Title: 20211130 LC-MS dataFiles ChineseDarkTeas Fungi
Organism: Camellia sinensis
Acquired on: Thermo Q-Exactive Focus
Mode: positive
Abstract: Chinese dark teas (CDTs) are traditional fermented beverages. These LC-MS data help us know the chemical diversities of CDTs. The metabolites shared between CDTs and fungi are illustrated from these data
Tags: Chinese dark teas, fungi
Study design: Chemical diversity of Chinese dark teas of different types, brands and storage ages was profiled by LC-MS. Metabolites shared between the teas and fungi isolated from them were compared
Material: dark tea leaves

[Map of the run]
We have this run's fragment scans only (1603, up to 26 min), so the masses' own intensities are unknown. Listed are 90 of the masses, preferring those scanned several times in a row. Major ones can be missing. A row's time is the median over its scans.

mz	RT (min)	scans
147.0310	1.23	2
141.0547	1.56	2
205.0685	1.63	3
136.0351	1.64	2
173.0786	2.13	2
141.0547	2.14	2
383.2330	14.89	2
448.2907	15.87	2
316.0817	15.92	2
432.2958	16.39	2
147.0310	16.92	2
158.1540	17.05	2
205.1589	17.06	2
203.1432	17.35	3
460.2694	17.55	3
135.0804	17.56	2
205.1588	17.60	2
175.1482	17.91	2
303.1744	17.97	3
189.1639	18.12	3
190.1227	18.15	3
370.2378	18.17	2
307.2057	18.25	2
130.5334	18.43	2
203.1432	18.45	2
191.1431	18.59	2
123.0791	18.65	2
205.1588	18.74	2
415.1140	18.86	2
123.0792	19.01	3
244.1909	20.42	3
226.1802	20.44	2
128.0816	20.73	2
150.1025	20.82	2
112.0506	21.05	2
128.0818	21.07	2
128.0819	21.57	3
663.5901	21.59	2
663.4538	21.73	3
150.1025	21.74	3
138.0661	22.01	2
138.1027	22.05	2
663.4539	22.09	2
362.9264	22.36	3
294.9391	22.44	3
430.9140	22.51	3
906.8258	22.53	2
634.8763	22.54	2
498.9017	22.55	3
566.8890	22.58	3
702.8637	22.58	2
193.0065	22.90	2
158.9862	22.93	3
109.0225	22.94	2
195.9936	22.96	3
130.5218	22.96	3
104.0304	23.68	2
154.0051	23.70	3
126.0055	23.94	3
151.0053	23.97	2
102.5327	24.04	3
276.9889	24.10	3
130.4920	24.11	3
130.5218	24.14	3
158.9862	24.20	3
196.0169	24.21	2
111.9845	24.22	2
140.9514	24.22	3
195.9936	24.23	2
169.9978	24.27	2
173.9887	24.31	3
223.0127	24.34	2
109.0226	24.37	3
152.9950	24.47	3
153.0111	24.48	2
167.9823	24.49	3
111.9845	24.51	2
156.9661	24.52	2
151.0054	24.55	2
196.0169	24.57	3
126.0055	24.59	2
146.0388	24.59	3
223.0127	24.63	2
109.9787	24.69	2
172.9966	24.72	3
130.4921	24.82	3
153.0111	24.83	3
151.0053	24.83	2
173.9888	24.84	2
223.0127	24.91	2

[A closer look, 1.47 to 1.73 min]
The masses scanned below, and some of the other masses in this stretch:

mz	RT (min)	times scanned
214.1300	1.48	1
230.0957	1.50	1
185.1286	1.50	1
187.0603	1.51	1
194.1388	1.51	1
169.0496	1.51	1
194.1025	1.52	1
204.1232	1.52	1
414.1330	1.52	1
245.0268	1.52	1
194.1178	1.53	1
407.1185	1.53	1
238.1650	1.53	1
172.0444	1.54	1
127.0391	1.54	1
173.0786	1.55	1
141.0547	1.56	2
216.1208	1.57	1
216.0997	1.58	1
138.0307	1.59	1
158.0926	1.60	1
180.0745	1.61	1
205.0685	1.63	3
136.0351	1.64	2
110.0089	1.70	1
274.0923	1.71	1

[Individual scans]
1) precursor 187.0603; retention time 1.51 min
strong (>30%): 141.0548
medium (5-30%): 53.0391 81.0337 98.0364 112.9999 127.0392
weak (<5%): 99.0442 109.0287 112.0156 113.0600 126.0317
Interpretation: Ion formula C8H11O5+; adduct and structure open. (p = 1.00).
Peak assignments: 141.0548 C7H9O3+ (loss of CH2O2) | 127.0392 C6H7O3+ (loss of C2H4O2) | 109.0287 C6H5O2+ (loss of C2H6O3) | 81.0337 C5H5O+ (loss of C3H6O4) | 53.0391 C4H5+ (loss of C4H6O5)

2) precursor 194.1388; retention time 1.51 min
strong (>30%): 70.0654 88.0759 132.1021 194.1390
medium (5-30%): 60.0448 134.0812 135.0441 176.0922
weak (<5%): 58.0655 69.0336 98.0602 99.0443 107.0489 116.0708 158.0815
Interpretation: Ion formula C8H20NO4+; adduct and structure open. (p = 1.00).
Peak assignments: 194.1390 C8H20NO4+ (precursor) | 134.0812 C5H12NO3+ (loss of C3H8O) | 132.1021 C6H14NO2+ (loss of C2H6O2) | 116.0708 C5H10NO2+ | 88.0759 C4H10NO+ (loss of C4H10O3) | 70.0654 C4H8N+ | 60.0448 C2H6NO+ (loss of C6H14O3) | 58.0655 C3H8N+ (loss of C5H12O4)

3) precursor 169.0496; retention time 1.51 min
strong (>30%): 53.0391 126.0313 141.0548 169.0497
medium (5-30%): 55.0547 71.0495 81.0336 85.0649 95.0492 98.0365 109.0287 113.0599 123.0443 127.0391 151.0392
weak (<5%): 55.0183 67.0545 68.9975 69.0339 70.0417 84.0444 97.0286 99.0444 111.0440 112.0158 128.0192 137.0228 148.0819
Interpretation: Ion formula C8H9O4+; adduct and structure open. (p = 1.00).
Peak assignments: 169.0497 C8H9O4+ (precursor) | 151.0392 C8H7O3+ (loss of H2O) | 141.0548 C7H9O3+ (loss of CO) | 127.0391 C6H7O3+ (loss of C2H2O) | 126.0313 C6H6O3+• | 123.0443 C7H7O2+ (loss of CH2O2) | 113.0599 C6H9O2+ (loss of C2O2) | 109.0287 C6H5O2+ (loss of C2H4O2) | 95.0492 C6H7O+ (loss of C2H2O3) | 85.0649 C5H9O+ (loss of C3O3) | 81.0336 C5H5O+ (loss of C3H4O3) | 71.0495 C4H7O+ (loss of C4H2O3) | 55.0547 C4H7+ (loss of C4H2O4) | 53.0391 C4H5+ (loss of C4H4O4)

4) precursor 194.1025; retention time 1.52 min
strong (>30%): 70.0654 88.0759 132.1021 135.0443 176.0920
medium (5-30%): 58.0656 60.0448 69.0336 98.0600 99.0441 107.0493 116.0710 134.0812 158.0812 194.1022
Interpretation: Likely formula C7H15NO5 ([M+H]+, ion C7H16NO5+). (p = 0.97).
Structure candidates for C7H15NO5 [M+H]+, most likely first: N-[(2S,3R,4R)-1,3,4,5-tetrahydroxypentan-2-yl]acetamide, CC(=O)NC(CO)C(O)C(O)CO: 39% | CC(O)C(NC(C)C(O)O)C(=O)O: 25% | something else: 36%
Peak assignments: 194.1022 C7H16NO5+ (precursor) | 176.0920 C7H14NO4+ (loss of H2O) | 158.0812 C7H12NO3+ (loss of 2 H2O) | 134.0812 C5H12NO3+ (loss of C2H4O2) | 132.1021 C6H14NO2+ (loss of CH2O3) | 116.0710 C5H10NO2+ (loss of C2H6O3) | 99.0441 C5H7O2+ | 98.0600 C5H8NO+ | 88.0759 C4H10NO+ (loss of C3H6O4) | 70.0654 C4H8N+ (loss of C3H8O5) | 69.0336 C4H5O+ | 60.0448 C2H6NO+ (loss of C5H10O4) | 58.0656 C3H8N+ (loss of C4H8O5)

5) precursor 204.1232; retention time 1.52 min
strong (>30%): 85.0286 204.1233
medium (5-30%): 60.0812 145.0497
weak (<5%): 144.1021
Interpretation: Ion formula C9H18NO4+; adduct and structure open. (p = 1.00). Likely class: Carboxylic acids and derivatives.
Peak assignments: 204.1233 C9H18NO4+ (precursor) | 145.0497 C6H9O4+ (loss of C3H9N) | 85.0286 C4H5O2+ (loss of C5H13NO2) | 60.0812 C3H10N+ (loss of C6H8O4)

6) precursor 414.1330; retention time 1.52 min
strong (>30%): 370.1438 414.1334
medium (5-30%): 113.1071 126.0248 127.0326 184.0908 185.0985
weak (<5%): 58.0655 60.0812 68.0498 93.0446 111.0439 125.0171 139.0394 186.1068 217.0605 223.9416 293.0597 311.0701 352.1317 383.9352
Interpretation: Neutral losses: CO2 to 370.1438. Ranked ion formulas (unconfirmed): C17H24N3O7S+ 0.75. Top candidate: [M+H]+ of C17H23N3O7S. If C17H24N3O7S+: fragment formulas: 370.1438 C16H24N3O5S+, 184.0908 C8H14N3S+, 127.0326 C5H7N2S+, 125.0171 C5H5N2S+, 113.1071 C6H13N2+, 60.0812 C3H10N+.

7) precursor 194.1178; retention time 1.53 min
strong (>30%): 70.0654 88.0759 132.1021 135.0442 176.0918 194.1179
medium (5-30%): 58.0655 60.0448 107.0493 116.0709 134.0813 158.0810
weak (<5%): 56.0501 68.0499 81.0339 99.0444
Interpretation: Ion formula C11H16NO2+; adduct and structure open. (p = 0.99).
Peak assignments: 194.1179 C11H16NO2+ (precursor) | 135.0442 C8H7O2+ (loss of C3H9N) | 116.0709 C5H10NO2+ (loss of C6H6) | 107.0493 C7H7O+ (loss of C4H9NO) | 88.0759 C4H10NO+ (loss of C7H6O) | 70.0654 C4H8N+ (loss of C7H8O2) | 60.0448 C2H6NO+ (loss of C9H10O) | 58.0655 C3H8N+ (loss of C8H8O2)

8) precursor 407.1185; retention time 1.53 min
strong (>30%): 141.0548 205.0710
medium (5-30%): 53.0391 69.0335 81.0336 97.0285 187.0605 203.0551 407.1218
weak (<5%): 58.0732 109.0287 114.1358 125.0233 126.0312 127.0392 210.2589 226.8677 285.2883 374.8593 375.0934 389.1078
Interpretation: Ion formula probably C16H23O12+. (p = 0.58).
Peak assignments: 407.1218 C16H23O12+ (precursor) | 205.0710 C8H13O6+ | 203.0551 C8H11O6+ | 187.0605 C8H11O5+ | 141.0548 C7H9O3+ | 97.0285 C5H5O2+ | 81.0336 C5H5O+ | 69.0335 C4H5O+ | 53.0391 C4H5+

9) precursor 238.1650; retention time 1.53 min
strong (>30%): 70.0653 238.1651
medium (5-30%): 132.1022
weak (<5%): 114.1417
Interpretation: Likely formula C10H23NO5 ([M+H]+, ion C10H24NO5+). (p = 0.83).
Structure candidates for C10H23NO5 [M+H]+, most likely first: OCCOCCNCCOCCOCCO: 28% | COCN(CCOCCO)CCOCCO: 3% | something else: 69%
Peak assignments: 238.1651 C10H24NO5+ (precursor) | 132.1022 C6H14NO2+ (loss of C4H10O3) | 70.0653 C4H8N+

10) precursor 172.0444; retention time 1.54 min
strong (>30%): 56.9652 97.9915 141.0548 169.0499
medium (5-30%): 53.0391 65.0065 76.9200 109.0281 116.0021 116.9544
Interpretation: By mass alone: 53.0391 C4H5+.

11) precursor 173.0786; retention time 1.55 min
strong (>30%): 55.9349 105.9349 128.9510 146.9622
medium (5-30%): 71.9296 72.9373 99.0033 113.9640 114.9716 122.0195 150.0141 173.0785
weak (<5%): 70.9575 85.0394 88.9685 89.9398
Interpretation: Likely inorganic or metal-containing ion. (p = 0.80)

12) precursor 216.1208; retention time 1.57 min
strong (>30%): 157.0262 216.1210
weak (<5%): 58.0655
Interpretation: Ion formula C8H19NNaO4+; adduct and structure open. This ion alone may not settle the call.

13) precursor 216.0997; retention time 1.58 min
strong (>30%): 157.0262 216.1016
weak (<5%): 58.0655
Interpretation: Likely formula C11H15NO2 ([M+Na]+, ion C11H15NNaO2+). (p = 0.78).
Peak assignments: 216.1016 C11H15NNaO2+ (precursor) | 157.0262 C8H6NaO2+ (loss of C3H9N)

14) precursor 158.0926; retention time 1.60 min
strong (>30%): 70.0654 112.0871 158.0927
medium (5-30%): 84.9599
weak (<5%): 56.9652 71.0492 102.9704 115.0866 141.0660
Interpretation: Likely formula C6H11N3O2 ([M+H]+, ion C6H12N3O2+). (p = 0.85).
Structure candidates for C6H11N3O2 [M+H]+, most likely first: NC1=NCCCC(C(=O)O)N1: 10% | 2-amino-5-(cyanoamino)pentanoic acid, N#CNCCCC(N)C(=O)O: 4% | something else: 86%
Peak assignments: 158.0927 C6H12N3O2+ (precursor) | 141.0660 C6H9N2O2+ (loss of NH3) | 112.0871 C5H10N3+ (loss of CH2O2) | 70.0654 C4H8N+ (loss of C2H4N2O2)

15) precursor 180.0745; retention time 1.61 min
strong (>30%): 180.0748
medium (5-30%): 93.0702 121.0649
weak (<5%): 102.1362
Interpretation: Ion formula C6H11N3NaO2+; adduct and structure open. This ion alone may not settle the call.

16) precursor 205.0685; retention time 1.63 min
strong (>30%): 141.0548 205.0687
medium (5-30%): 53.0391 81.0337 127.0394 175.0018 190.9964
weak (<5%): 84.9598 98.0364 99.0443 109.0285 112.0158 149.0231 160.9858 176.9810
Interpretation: Ion formula C6H14NaO6+; adduct and structure open. This ion alone may not settle the call. Much of the strong signal is not assigned to this ion.

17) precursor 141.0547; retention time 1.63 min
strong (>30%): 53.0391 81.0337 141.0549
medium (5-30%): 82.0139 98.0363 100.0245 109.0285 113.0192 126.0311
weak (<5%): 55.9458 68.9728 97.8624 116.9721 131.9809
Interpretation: Ion formula C7H9O3+; adduct and structure open. (p = 1.00).
Peak assignments: 141.0549 C7H9O3+ (precursor) | 126.0311 C6H6O3+• | 109.0285 C6H5O2+ (loss of CH4O) | 81.0337 C5H5O+ (loss of C2H4O2) | 53.0391 C4H5+ (loss of C3H4O3)

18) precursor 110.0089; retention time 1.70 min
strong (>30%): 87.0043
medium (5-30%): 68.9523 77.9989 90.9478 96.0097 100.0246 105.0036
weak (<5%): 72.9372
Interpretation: Reads as magnesium adduct ion (MgC3H4NO2+). (p = 0.67)

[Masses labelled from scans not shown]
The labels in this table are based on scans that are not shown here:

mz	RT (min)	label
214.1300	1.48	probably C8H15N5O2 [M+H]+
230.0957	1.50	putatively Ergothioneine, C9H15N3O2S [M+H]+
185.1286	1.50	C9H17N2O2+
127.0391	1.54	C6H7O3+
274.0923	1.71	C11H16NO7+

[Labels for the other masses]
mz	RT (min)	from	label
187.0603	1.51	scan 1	C8H11O5+
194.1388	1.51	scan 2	C8H20NO4+
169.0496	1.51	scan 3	C8H9O4+
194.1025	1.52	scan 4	probably C7H15NO5 [M+H]+
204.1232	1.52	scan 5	C9H18NO4+
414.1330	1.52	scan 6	no label
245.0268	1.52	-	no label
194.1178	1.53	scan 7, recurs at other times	C11H16NO2+ (perhaps background, or a peak's tail)
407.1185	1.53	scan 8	tentatively C16H23O12+
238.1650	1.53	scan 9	probably C10H23NO5 [M+H]+
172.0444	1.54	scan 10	no label
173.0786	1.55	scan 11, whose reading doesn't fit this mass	no label
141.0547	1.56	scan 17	C7H9O3+
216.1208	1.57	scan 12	probably C8H19NNaO4+
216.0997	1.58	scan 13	probably C11H15NO2 [M+Na]+
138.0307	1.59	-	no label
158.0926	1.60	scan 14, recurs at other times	probably C6H11N3O2 [M+H]+ (perhaps background, or a peak's tail)
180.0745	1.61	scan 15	probably C6H11N3NaO2+
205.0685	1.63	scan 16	probably C6H14NaO6+ (the spectrum may be mixed)
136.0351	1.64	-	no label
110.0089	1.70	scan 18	probably a magnesium adduct ion